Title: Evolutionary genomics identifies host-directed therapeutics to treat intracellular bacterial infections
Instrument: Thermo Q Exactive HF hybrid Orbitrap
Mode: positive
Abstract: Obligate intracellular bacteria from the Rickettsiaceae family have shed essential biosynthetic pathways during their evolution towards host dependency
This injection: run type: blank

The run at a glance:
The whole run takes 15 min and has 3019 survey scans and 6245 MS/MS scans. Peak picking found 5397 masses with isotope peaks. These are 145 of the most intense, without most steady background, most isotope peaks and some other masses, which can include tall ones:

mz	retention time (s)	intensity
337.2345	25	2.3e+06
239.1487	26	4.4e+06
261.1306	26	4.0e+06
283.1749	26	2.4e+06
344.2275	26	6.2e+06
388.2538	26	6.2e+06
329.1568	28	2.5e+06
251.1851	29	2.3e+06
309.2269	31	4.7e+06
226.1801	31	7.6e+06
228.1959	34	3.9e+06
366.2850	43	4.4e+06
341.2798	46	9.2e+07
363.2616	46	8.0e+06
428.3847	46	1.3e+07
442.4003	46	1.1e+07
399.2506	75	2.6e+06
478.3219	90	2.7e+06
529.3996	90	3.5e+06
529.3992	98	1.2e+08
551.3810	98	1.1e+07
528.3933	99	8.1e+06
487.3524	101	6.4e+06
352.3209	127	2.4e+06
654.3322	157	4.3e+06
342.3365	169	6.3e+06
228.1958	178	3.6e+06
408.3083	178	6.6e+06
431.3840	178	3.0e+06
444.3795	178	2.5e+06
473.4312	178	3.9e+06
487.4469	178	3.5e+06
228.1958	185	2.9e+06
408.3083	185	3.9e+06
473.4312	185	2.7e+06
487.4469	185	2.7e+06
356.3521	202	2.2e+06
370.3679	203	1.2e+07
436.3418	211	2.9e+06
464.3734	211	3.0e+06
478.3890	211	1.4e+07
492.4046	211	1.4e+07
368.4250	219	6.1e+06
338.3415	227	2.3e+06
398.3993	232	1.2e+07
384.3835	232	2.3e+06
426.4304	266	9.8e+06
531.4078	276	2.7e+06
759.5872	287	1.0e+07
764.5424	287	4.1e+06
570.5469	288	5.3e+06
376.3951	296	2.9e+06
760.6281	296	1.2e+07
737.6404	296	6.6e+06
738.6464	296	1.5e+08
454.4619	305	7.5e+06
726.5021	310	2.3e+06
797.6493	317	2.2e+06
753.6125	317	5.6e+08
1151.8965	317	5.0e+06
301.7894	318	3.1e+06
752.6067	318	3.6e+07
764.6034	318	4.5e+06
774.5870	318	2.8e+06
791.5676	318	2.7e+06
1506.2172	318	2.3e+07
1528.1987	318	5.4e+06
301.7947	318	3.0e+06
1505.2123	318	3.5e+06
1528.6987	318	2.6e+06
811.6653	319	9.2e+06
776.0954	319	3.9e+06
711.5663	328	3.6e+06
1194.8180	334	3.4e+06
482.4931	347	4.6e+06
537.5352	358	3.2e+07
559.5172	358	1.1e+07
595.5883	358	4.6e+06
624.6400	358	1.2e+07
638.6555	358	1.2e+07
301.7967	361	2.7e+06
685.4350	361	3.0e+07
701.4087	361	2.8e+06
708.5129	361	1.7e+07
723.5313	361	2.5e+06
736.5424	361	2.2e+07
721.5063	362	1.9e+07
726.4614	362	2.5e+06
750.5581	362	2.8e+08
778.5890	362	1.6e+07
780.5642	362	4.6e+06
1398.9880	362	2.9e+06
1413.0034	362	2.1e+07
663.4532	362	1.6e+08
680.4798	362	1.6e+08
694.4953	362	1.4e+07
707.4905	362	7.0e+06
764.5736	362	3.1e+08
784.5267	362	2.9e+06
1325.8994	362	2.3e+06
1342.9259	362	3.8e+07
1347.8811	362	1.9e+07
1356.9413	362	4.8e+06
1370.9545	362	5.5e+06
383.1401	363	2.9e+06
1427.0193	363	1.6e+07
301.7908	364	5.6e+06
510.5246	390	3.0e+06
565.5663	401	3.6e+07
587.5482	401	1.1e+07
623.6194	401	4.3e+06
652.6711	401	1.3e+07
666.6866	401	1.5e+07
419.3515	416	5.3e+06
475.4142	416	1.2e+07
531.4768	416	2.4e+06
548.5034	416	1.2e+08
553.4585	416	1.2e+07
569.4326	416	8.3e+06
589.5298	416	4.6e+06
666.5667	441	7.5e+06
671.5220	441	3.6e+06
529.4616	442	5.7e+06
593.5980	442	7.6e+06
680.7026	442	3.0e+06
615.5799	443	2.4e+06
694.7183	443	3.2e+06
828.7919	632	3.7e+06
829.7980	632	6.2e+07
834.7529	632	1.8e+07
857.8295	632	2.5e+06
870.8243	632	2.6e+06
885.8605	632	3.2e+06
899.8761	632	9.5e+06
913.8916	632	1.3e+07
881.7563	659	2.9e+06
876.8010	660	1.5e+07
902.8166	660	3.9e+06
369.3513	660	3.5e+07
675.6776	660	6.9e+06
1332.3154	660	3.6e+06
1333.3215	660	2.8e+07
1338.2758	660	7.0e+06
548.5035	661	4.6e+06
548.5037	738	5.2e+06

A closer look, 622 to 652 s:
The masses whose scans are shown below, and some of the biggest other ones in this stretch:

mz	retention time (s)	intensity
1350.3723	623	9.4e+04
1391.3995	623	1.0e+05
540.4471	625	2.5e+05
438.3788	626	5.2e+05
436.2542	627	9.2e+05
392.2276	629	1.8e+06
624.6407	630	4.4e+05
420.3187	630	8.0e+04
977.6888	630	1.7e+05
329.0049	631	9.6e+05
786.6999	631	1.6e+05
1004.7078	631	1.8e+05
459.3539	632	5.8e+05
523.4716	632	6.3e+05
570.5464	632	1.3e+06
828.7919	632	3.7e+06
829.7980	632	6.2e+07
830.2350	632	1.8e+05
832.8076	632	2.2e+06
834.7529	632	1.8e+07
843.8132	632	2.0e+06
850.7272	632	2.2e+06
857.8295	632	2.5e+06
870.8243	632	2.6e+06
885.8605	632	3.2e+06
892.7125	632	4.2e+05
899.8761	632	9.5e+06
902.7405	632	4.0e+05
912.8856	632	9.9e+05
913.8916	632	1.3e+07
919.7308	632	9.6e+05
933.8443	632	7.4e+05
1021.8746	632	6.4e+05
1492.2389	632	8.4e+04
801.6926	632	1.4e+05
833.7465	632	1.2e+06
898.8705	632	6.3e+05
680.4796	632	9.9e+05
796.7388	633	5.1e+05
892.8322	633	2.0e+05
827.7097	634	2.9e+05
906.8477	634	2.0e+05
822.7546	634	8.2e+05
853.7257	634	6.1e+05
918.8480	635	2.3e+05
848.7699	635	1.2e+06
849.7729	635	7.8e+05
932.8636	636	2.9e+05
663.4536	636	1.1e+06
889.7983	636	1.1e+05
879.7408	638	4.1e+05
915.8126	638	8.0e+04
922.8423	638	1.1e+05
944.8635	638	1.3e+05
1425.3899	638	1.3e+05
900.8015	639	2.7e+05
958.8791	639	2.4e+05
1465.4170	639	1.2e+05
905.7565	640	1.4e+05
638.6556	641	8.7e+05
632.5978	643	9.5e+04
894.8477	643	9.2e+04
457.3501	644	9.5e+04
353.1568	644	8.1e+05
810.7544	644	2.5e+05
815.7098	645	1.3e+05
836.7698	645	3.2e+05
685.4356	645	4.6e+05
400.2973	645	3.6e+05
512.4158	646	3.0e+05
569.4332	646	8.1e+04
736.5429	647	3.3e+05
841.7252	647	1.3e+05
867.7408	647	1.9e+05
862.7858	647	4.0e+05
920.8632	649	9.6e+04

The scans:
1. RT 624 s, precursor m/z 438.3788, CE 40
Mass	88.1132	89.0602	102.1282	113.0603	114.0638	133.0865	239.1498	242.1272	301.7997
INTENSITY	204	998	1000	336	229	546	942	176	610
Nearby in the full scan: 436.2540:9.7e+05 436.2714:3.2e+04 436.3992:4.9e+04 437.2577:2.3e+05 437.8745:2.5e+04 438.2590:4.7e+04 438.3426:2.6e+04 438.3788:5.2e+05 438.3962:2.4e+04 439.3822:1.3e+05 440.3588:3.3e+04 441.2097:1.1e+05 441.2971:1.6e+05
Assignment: Ion formula probably C23H52NO6+. Estimated probability 0.75.
Fragment ions: m/z 113.0603 C6H9O2+ | m/z 239.1498 C10H23O6+ loss of C13H29N

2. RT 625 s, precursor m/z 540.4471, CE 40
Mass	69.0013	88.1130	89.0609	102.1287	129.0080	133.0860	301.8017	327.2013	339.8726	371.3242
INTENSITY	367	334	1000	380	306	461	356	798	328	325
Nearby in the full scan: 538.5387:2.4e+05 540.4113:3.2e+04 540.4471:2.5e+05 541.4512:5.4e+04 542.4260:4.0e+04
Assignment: Ion formula probably C28H62NO8+.

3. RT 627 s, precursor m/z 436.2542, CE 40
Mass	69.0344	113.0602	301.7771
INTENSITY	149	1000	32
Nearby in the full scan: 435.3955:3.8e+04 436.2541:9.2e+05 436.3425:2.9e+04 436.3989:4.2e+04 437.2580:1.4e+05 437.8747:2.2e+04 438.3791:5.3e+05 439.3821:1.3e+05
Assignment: Tentatively C=C(C)C(=O)OCCOCCOCCOCCOCCOCCOC(=O)C(=C)C (C20H34O9, [M+NH4]+). Estimated probability 0.68.
Fragment ions: m/z 69.0344 C4H5O+ | m/z 113.0602 C6H9O2+
Candidates for C20H34O9 [M+NH4]+, with the chance of each: 0.68 C=C(C)C(=O)OCCOCCOCCOCCOCCOCCOC(=O)C(=C)C | 0.32 other

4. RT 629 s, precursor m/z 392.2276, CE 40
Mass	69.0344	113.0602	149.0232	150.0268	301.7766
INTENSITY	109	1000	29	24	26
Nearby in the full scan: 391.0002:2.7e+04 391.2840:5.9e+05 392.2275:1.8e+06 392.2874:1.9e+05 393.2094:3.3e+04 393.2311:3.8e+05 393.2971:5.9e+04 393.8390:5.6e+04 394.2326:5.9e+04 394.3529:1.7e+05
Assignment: [M+NH4]+ of C18H30O8; a weak lead is C=C(C)C(=O)OCCOCCOCCOCCOCCOC(=O)C(=C)C or something close to it. Estimated probability 0.52.
Fragment ions: m/z 69.0344 C4H5O+ | m/z 113.0602 C6H9O2+
Candidates for C18H30O8 [M+NH4]+, with the chance of each: 0.32 C=C(C)C(=O)OCCOCCOCCOCCOCCOC(=O)C(=C)C | 0.68 other

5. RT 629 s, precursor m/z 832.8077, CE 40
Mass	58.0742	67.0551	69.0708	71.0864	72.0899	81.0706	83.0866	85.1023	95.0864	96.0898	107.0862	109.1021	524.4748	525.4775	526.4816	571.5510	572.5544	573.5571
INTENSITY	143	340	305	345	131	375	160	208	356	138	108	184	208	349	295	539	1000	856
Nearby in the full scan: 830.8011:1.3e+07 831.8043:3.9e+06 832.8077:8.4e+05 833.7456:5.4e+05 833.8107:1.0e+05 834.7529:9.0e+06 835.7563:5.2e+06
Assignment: Low-mass fragments fit 109.1021 C8H13+, 107.0862 C8H11+, 95.0864 C7H11+, 81.0706 C6H9+, 71.0864 C5H11+, 69.0708 C5H9+, 67.0551 C5H7+. No confident formula. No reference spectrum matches.

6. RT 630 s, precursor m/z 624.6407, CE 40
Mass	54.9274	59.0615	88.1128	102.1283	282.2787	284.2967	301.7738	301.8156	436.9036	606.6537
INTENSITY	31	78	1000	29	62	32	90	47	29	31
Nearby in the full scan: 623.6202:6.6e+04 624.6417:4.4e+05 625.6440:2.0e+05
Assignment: Low-mass fragments fit 88.1128 C5H14N+. Formula candidates: C39H82N3O2+, score 0.11. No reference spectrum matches.

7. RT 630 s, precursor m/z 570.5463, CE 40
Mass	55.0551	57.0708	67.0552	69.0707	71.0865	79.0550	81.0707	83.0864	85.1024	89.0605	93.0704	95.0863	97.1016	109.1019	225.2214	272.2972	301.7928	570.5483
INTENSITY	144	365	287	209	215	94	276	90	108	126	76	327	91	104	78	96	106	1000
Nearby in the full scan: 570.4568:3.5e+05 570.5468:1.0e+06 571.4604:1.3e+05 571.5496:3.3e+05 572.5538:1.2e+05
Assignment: Low-mass fragments fit 109.1019 C8H13+, 97.1016 C7H13+, 95.0863 C7H11+, 93.0704 C7H9+, 89.0605 C4H9O2+, 83.0864 C6H11+, 81.0707 C6H9+, 79.0550 C6H7+, 71.0865 C5H11+, 69.0707 C5H9+, 67.0552 C5H7+, 57.0708 C4H9+, 55.0551 C4H7+. Commonly read as 89.0605 (polyethylene glycol unit), though other structures fit. No confident formula. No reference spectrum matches.

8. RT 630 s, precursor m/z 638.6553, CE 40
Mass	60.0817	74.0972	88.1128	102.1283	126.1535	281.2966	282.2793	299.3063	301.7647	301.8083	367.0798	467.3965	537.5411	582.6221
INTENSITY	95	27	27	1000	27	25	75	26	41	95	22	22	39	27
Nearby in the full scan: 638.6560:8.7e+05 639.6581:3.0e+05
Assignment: Low-mass fragments fit 102.1283 C6H16N+, 60.0817 C3H10N+. Formula candidates: C40H84N3O2+, score 0.17. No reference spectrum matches.

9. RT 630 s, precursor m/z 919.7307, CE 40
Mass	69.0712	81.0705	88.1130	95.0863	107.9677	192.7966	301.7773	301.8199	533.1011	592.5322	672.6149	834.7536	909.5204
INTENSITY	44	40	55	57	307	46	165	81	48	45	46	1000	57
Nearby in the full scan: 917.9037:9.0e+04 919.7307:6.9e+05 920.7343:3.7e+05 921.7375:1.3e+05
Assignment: Low-mass fragments fit 95.0863 C7H11+, 88.1130 C5H14N+. No confident formula. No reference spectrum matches.

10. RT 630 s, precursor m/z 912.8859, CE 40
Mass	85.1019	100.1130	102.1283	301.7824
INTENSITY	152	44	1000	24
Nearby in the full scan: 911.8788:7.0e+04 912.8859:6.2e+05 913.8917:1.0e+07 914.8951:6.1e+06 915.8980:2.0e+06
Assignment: Low-mass fragments fit 102.1283 C6H16N+, 85.1019 C6H13+. No confident formula. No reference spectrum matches.

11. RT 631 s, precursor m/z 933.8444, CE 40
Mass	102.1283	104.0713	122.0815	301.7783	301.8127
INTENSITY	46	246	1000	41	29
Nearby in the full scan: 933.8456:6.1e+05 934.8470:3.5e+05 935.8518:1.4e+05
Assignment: Low-mass fragments fit 122.0815 C4H12NO3+, 104.0713 C4H10NO2+. No confident formula. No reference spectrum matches.

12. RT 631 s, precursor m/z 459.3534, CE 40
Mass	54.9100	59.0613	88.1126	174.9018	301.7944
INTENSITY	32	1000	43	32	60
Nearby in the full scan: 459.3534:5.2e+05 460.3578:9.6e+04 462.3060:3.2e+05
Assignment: Formula candidates: C23H47N4O5+, score 0.58. The first would be C23H46N4O5 as [M+H]+. Assuming C23H47N4O5+: fragments: 88.1126 C5H14N+, 59.0613 C2H7N2+. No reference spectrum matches.

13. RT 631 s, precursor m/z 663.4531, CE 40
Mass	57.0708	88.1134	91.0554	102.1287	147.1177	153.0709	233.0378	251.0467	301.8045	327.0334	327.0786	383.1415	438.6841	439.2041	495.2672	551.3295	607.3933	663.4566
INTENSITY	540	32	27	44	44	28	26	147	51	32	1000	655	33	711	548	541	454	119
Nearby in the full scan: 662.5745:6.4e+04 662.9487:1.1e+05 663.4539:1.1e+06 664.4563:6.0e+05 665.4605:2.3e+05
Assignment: Losses from the precursor: C4H8 to 607.3933. Low-mass fragments fit 57.0708 C4H9+. Formula candidates: C44H59N2O3+, score 0.15. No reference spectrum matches.

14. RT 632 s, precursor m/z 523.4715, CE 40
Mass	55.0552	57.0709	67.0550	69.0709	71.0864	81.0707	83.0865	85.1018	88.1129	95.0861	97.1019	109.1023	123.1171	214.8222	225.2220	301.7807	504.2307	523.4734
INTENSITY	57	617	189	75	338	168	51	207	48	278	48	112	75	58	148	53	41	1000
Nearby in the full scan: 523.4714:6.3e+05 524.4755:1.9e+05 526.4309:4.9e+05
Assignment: C33H63O4+; most likely C33H64O5 as [M+H-H2O]+. No structure assigned. Estimated probability 0.92. Class: Glycerolipids.
Fragment ions: m/z 55.0552 C4H7+ | m/z 57.0709 C4H9+ | m/z 67.0550 C5H7+ | m/z 69.0709 C5H9+ | m/z 71.0864 C5H11+ | m/z 81.0707 C6H9+ | m/z 83.0865 C6H11+ | m/z 85.1018 C6H13+ | m/z 95.0861 C7H11+ | m/z 97.1019 C7H13+ | m/z 109.1023 C8H13+ | m/z 123.1171 C9H15+ | m/z 225.2220 C15H29O+ | m/z 523.4734 C33H63O4+ (precursor)

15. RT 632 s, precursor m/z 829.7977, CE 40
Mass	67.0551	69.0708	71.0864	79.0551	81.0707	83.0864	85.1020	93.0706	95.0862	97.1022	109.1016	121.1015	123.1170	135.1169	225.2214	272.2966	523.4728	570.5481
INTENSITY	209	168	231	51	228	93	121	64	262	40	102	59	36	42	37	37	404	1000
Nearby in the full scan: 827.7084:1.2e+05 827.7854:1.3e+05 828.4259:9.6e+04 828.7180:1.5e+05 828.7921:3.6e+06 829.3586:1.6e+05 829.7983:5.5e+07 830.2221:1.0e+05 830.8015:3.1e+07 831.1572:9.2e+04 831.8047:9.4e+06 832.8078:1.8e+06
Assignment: Low-mass fragments fit 121.1015 C9H13+, 109.1016 C8H13+, 95.0862 C7H11+, 93.0706 C7H9+, 85.1020 C6H13+, 83.0864 C6H11+, 81.0707 C6H9+, 79.0551 C6H7+, 71.0864 C5H11+, 69.0708 C5H9+, 67.0551 C5H7+. No confident formula. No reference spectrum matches.

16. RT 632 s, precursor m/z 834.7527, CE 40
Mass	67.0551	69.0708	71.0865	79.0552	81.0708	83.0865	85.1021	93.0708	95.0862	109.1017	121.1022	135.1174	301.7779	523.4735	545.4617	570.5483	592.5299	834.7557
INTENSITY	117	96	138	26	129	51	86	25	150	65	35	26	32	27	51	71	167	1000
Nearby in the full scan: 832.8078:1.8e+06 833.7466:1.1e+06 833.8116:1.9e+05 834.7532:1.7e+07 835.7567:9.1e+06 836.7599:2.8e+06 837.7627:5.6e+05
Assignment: Ion formula probably C52H100NO6+. Estimated probability 0.77.
Fragment ions: m/z 67.0551 C5H7+ | m/z 69.0708 C5H9+ | m/z 71.0865 C5H11+ | m/z 79.0552 C6H7+ | m/z 81.0708 C6H9+ | m/z 83.0865 C6H11+ | m/z 85.1021 C6H13+ | m/z 93.0708 C7H9+ | m/z 95.0862 C7H11+ | m/z 109.1017 C8H13+ | m/z 121.1022 C9H13+ | m/z 135.1174 C10H15+ | m/z 523.4735 C33H63O4+ | m/z 570.5483 C35H72NO4+ | m/z 834.7557 C52H100NO6+ (precursor)

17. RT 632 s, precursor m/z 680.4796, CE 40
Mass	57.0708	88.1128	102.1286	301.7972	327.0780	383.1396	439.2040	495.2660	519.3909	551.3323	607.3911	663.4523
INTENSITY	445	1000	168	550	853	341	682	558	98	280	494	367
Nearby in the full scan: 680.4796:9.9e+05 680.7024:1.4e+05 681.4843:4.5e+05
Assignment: Ion formula C42H67NO4P+; adduct and structure open. Another ion of the same compound would help confirm this.

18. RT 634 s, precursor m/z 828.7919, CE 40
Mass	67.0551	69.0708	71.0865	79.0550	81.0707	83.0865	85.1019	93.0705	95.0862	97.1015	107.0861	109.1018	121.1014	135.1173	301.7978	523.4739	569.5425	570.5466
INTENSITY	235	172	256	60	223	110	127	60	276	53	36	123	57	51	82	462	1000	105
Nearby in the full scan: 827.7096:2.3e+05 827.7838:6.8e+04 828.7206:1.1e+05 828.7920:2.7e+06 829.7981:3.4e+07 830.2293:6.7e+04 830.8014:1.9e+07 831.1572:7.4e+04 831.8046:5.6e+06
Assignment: Low-mass fragments fit 135.1173 C10H15+, 121.1014 C9H13+, 109.1018 C8H13+, 97.1015 C7H13+, 95.0862 C7H11+, 93.0705 C7H9+, 85.1019 C6H13+, 83.0865 C6H11+, 81.0707 C6H9+, 79.0550 C6H7+, 71.0865 C5H11+, 69.0708 C5H9+, 67.0551 C5H7+. No confident formula. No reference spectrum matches.

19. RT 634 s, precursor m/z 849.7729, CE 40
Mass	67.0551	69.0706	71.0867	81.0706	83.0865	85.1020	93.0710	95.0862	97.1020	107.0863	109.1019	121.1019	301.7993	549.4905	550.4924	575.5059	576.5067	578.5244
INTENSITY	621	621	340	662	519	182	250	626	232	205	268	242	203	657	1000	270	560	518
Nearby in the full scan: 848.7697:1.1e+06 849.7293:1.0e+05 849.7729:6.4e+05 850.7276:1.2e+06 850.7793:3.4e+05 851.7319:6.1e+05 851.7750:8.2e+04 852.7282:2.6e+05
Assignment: Ion formula C53H102NO6+; adduct and structure open. Estimated probability 0.98. Class: Glycerolipids. The selected precursor is its M+1 isotope peak.

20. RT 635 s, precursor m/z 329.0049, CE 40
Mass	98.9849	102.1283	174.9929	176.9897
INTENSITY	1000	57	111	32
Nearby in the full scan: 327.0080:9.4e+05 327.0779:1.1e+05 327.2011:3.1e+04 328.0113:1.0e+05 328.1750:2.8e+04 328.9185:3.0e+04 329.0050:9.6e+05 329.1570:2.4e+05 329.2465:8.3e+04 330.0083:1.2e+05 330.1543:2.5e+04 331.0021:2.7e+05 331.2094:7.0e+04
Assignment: Ion formula probably C9H19Cl3O4P+. The selected precursor is its M+2 isotope peak.

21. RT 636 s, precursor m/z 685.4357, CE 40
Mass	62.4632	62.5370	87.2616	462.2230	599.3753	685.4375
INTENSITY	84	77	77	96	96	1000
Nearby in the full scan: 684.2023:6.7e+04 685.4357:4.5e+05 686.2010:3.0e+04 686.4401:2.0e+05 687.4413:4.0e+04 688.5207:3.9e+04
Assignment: Ion formula C42H63NaO4P+; adduct and structure open. Another ion of the same compound would help confirm this.

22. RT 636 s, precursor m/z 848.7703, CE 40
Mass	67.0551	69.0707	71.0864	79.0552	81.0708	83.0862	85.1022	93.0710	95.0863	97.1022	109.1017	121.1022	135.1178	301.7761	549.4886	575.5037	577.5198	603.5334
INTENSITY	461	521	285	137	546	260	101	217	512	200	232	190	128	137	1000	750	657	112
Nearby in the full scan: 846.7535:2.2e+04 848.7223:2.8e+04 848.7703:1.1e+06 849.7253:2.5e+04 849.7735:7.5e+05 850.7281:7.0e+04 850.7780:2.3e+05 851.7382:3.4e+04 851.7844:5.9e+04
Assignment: Level 3: TG 50:2 | C53H98O6 | [M+NH4]+. Only the total of carbons and double bonds is known.
Fragment ions: m/z 67.0551 C5H7+ | m/z 69.0707 C5H9+ | m/z 71.0864 C5H11+ | m/z 79.0552 C6H7+ | m/z 81.0708 C6H9+ | m/z 83.0862 C6H11+ | m/z 85.1022 C6H13+ | m/z 93.0710 C7H9+ | m/z 95.0863 C7H11+ | m/z 97.1022 C7H13+ | m/z 109.1017 C8H13+ | m/z 121.1022 C9H13+ | m/z 135.1178 C10H15+

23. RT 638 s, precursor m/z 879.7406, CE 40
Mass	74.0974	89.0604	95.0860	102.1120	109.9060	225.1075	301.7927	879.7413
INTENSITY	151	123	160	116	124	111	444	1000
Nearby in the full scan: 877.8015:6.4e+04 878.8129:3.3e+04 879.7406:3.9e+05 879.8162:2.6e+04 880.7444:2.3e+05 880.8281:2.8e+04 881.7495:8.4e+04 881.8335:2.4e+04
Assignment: Ion formula C55H100NaO6+; adduct and structure open. This scan alone may not settle the call.

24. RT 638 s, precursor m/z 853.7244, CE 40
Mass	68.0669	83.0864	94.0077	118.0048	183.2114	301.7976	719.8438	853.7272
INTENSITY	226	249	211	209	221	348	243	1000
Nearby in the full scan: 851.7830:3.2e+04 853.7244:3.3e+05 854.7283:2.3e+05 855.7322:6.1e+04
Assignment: Comes out with scan 22, and together they fit one molecule, C53H98O6, as [M+NH4]+ there and [M+Na]+ here. That would make the ion C53H98NaO6+.

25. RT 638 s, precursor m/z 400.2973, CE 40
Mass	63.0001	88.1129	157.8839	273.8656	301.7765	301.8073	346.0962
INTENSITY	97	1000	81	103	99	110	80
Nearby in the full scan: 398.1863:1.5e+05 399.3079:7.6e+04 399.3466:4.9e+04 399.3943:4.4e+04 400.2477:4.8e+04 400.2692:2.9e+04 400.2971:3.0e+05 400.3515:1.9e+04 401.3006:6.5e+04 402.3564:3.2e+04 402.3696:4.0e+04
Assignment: Low-mass fragments fit 88.1129 C5H14N+. Formula candidates: C22H43NO3P+, score 0.36. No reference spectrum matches.

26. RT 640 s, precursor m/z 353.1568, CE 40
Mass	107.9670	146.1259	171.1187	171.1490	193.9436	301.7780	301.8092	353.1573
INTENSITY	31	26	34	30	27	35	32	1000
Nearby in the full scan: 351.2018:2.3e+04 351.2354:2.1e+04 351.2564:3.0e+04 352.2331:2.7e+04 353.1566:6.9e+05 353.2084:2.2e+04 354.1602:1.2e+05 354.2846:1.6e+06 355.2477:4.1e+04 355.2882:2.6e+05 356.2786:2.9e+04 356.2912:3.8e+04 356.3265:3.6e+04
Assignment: Ion formula probably C16H26NaO7+. Another ion of the same compound would help confirm this.

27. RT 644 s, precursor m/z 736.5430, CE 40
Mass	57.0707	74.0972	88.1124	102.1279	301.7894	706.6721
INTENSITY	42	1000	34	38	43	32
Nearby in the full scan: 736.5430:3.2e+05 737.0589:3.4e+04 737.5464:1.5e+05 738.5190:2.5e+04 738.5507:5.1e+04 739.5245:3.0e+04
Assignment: Low-mass fragments fit 74.0972 C4H12N+. Formula candidates: C46H75NO4P+, score 0.21. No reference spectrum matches.

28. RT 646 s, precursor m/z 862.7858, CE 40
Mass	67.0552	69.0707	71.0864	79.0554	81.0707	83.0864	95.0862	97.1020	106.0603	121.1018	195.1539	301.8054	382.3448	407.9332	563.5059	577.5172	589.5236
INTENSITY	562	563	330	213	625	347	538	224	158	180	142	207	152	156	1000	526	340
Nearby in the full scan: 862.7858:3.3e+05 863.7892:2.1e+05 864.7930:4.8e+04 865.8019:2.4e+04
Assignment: Ion formula probably C54H104NO6+.
Fragment ions: m/z 67.0552 C5H7+ | m/z 69.0707 C5H9+ | m/z 71.0864 C5H11+ | m/z 79.0554 C6H7+ | m/z 81.0707 C6H9+ | m/z 83.0864 C6H11+ | m/z 95.0862 C7H11+ | m/z 97.1020 C7H13+ | m/z 121.1018 C9H13+ | m/z 563.5059 C36H67O4+ | m/z 589.5236 C38H69O4+

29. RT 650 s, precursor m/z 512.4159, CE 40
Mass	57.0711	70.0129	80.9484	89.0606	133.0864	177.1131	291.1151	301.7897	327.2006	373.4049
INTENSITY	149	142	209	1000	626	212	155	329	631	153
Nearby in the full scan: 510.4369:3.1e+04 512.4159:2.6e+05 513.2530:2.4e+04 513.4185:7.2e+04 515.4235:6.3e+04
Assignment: Ion formula probably C26H58NO8+. The call may need more than this one scan. Estimated probability 0.79.
Fragment ions: m/z 57.0711 C4H9+ | m/z 89.0606 C4H9O2+ | m/z 133.0864 C6H13O3+ | m/z 177.1131 C8H17O4+
Candidates for C26H54O8 [M+NH4]+, with the chance of each: 0.44 Dodecylheptaglycol, CCCCCCCCCCCCOCCOCCOCCOCCOCCOCCOCCO | 0.56 other

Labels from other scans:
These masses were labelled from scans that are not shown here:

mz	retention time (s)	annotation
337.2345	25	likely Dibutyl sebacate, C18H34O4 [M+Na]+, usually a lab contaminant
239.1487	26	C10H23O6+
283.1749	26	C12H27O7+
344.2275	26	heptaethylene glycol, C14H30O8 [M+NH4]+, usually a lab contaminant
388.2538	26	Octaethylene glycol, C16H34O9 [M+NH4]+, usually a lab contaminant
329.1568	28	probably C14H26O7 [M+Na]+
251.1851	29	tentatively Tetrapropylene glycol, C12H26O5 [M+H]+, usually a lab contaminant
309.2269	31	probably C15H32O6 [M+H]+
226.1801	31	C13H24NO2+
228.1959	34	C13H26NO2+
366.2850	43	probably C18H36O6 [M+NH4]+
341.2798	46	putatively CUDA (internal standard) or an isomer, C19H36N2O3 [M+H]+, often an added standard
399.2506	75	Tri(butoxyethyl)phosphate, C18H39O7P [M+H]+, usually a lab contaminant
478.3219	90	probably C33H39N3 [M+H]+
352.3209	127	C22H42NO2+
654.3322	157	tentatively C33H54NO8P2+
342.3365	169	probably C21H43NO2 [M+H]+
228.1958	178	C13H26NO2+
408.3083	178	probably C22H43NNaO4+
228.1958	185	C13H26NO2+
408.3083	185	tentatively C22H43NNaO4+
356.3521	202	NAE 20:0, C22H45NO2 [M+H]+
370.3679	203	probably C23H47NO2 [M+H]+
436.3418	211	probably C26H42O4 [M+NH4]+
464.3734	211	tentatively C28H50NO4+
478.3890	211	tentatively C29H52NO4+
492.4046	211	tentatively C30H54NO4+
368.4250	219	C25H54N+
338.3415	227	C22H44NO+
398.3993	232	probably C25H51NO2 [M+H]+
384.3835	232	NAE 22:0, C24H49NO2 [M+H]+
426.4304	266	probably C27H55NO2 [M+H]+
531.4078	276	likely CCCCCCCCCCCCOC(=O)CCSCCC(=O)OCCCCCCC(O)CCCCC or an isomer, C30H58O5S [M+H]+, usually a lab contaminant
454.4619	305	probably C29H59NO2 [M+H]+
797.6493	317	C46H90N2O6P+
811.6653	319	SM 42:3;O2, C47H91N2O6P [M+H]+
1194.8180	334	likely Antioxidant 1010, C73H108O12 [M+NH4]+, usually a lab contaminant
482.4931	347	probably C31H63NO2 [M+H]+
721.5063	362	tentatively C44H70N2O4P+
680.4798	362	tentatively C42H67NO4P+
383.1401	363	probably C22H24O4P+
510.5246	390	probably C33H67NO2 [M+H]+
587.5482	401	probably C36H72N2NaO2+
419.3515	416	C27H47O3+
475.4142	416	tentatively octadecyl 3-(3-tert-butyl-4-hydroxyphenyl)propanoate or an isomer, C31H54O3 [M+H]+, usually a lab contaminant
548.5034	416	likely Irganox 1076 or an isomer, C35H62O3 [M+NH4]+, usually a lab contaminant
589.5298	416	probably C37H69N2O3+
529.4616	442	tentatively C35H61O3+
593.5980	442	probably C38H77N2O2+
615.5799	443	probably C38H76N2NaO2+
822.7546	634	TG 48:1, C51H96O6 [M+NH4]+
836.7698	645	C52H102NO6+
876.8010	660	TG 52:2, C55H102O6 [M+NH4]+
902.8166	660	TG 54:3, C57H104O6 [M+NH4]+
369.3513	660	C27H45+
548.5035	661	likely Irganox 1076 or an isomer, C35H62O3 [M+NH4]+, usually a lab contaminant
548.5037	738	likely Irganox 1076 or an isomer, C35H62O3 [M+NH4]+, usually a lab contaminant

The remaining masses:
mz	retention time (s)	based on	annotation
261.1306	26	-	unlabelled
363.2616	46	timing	probably [M+Na]+ of the molecule that gives 341.2798 (putatively CUDA (internal standard) or an isomer), often an added standard
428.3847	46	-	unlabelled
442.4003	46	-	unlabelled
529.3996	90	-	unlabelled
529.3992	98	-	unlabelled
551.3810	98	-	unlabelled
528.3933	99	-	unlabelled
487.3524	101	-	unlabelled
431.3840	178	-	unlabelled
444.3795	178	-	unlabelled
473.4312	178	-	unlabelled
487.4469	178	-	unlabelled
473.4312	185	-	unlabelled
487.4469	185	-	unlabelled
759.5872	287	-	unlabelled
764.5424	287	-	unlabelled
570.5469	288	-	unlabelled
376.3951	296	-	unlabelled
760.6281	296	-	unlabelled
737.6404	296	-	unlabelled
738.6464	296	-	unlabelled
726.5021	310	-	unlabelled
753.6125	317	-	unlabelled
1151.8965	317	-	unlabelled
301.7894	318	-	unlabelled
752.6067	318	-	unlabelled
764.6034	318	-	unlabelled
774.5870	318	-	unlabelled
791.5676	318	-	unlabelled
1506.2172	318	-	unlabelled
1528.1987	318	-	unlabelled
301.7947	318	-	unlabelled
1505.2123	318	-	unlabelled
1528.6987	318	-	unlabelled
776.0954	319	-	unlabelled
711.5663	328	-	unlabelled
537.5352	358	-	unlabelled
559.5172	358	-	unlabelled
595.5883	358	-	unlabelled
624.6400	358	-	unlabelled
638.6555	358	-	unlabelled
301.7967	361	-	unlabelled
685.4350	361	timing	probably [M+Na]+ of the molecule that gives 680.4798 (tentatively C42H63O4P)
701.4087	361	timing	probably [M+K]+ of the molecule that gives 680.4798 (tentatively C42H63O4P)
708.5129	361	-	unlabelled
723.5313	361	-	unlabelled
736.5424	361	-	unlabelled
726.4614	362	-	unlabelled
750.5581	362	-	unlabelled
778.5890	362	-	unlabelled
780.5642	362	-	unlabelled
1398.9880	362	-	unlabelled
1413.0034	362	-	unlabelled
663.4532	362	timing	probably [M+H]+ of the molecule that gives 680.4798 (tentatively C42H63O4P)
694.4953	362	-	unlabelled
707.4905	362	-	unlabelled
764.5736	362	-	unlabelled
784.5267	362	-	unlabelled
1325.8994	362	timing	probably [2M+H]+ of the molecule that gives 680.4798 (tentatively C42H63O4P)
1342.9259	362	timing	probably [2M+NH4]+ of the molecule that gives 680.4798 (tentatively C42H63O4P)
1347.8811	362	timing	probably [2M+Na]+ of the molecule that gives 680.4798 (tentatively C42H63O4P)
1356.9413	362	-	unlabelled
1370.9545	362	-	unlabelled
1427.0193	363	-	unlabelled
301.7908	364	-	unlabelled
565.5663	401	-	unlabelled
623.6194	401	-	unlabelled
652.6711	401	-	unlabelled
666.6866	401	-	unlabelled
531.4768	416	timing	probably [M+H]+ of the molecule that gives 548.5034 (likely Irganox 1076 or an isomer), usually a lab contaminant
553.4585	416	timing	probably [M+Na]+ of the molecule that gives 548.5034 (likely Irganox 1076 or an isomer), usually a lab contaminant
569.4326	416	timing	probably [M+K]+ of the molecule that gives 548.5034 (likely Irganox 1076 or an isomer), usually a lab contaminant
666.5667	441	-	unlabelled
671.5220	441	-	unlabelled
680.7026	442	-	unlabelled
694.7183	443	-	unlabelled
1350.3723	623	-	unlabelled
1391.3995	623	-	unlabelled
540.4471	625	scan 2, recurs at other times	tentatively C28H62NO8+ (perhaps background, or a peak's tail)
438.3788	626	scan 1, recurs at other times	tentatively C23H52NO6+ (perhaps background, or a peak's tail)
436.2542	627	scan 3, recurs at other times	tentatively C=C(C)C(=O)OCCOCCOCCOCCOCCOCCOC(=O)C(=C)C, C20H34O9 [M+NH4]+, usually a lab contaminant (perhaps background, or a peak's tail)
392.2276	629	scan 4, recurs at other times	tentatively C=C(C)C(=O)OCCOCCOCCOCCOCCOC(=O)C(=C)C or an isomer, C18H30O8 [M+NH4]+, usually a lab contaminant (perhaps background, or a peak's tail)
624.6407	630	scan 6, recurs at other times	unlabelled (perhaps background, or a peak's tail)
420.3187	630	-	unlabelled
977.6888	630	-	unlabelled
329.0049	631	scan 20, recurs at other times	perhaps an isotope peak of C9H19Cl3O4P+ (perhaps background, or a peak's tail)
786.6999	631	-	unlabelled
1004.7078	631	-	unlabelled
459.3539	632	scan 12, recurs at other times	unlabelled (perhaps background, or a peak's tail)
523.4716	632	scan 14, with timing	C33H63O4+, probably an in-source fragment of the molecule that gives 834.7529 (tentatively C52H100NO6+)
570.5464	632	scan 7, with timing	probably an in-source fragment of the molecule that gives 834.7529 (tentatively C52H100NO6+)
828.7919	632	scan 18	unlabelled
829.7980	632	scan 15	unlabelled
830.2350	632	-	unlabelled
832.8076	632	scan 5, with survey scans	probably an isotope peak of 829.7980
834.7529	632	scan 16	tentatively C52H100NO6+
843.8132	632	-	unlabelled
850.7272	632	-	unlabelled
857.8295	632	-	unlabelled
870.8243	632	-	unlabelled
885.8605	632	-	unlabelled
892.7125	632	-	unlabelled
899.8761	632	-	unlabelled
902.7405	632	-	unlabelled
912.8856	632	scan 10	unlabelled
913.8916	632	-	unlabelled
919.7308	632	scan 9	unlabelled
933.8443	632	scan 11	unlabelled
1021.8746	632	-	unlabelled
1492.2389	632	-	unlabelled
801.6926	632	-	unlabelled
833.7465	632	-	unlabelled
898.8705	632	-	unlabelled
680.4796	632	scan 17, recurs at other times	probably C42H67NO4P+ (perhaps background, or a peak's tail)
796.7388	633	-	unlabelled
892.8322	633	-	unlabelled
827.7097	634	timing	probably [M+Na]+ of the molecule that gives 822.7546 (TG 48:1)
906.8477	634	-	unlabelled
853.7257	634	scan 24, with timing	probably [M+Na]+ of the molecule that gives 848.7699 (TG 50:2)
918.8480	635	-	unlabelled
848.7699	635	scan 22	TG 50:2, C53H98O6 [M+NH4]+
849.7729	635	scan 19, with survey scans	probably an isotope peak of 848.7699
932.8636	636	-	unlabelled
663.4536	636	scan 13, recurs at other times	unlabelled (perhaps background, or a peak's tail)
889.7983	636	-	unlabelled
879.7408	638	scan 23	probably C55H100NaO6+
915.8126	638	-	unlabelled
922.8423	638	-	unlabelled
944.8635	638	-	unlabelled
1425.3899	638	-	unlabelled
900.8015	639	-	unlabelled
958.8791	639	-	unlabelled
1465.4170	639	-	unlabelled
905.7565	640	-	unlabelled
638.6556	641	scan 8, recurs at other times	unlabelled (perhaps background, or a peak's tail)
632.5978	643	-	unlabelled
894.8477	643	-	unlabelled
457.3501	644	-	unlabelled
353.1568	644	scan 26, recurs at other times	tentatively C16H26NaO7+ (perhaps background, or a peak's tail)
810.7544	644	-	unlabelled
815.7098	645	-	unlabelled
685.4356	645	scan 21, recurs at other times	probably C42H63NaO4P+ (perhaps background, or a peak's tail)
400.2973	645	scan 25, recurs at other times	unlabelled (perhaps background, or a peak's tail)
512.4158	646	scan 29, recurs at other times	tentatively C26H58NO8+ (perhaps background, or a peak's tail)
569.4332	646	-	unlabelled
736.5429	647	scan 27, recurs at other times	unlabelled (perhaps background, or a peak's tail)
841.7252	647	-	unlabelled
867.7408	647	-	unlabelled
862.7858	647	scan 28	tentatively C54H104NO6+
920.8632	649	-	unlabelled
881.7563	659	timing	probably [M+Na]+ of the molecule that gives 876.8010 (TG 52:2)
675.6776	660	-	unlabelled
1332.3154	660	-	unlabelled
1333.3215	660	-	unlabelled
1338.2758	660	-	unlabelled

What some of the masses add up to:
- At 46 s, 2 masses probably come from one molecule, putatively CUDA (internal standard) or an isomer (C19H36N2O3), often an added standard: 341.2798 [M+H]+ and 363.2616 [M+Na]+.
- At 362 s, 7 masses probably come from one molecule, C42H63O4P: 680.4798 [M+NH4]+, 663.4532 [M+H]+, 685.4350 [M+Na]+, 701.4087 [M+K]+, 1325.8994 [2M+H]+, 1347.8811 [2M+Na]+ and 1342.9259 [2M+NH4]+.
- At 416 s, 4 masses probably come from one molecule, likely Irganox 1076 or an isomer (C35H62O3), usually a lab contaminant: 548.5034 [M+NH4]+, 531.4768 [M+H]+, 553.4585 [M+Na]+ and 569.4326 [M+K]+.
- At 634 s, 2 masses probably come from one molecule, TG 48:1 (C51H96O6): 822.7546 [M+NH4]+ and 827.7097 [M+Na]+.
- At 635 s, 2 masses probably come from one molecule, TG 50:2 (C53H98O6): 848.7699 [M+NH4]+ and 853.7257 [M+Na]+.
- At 660 s, 2 masses probably come from one molecule, TG 52:2 (C55H102O6): 876.8010 [M+NH4]+ and 881.7563 [M+Na]+.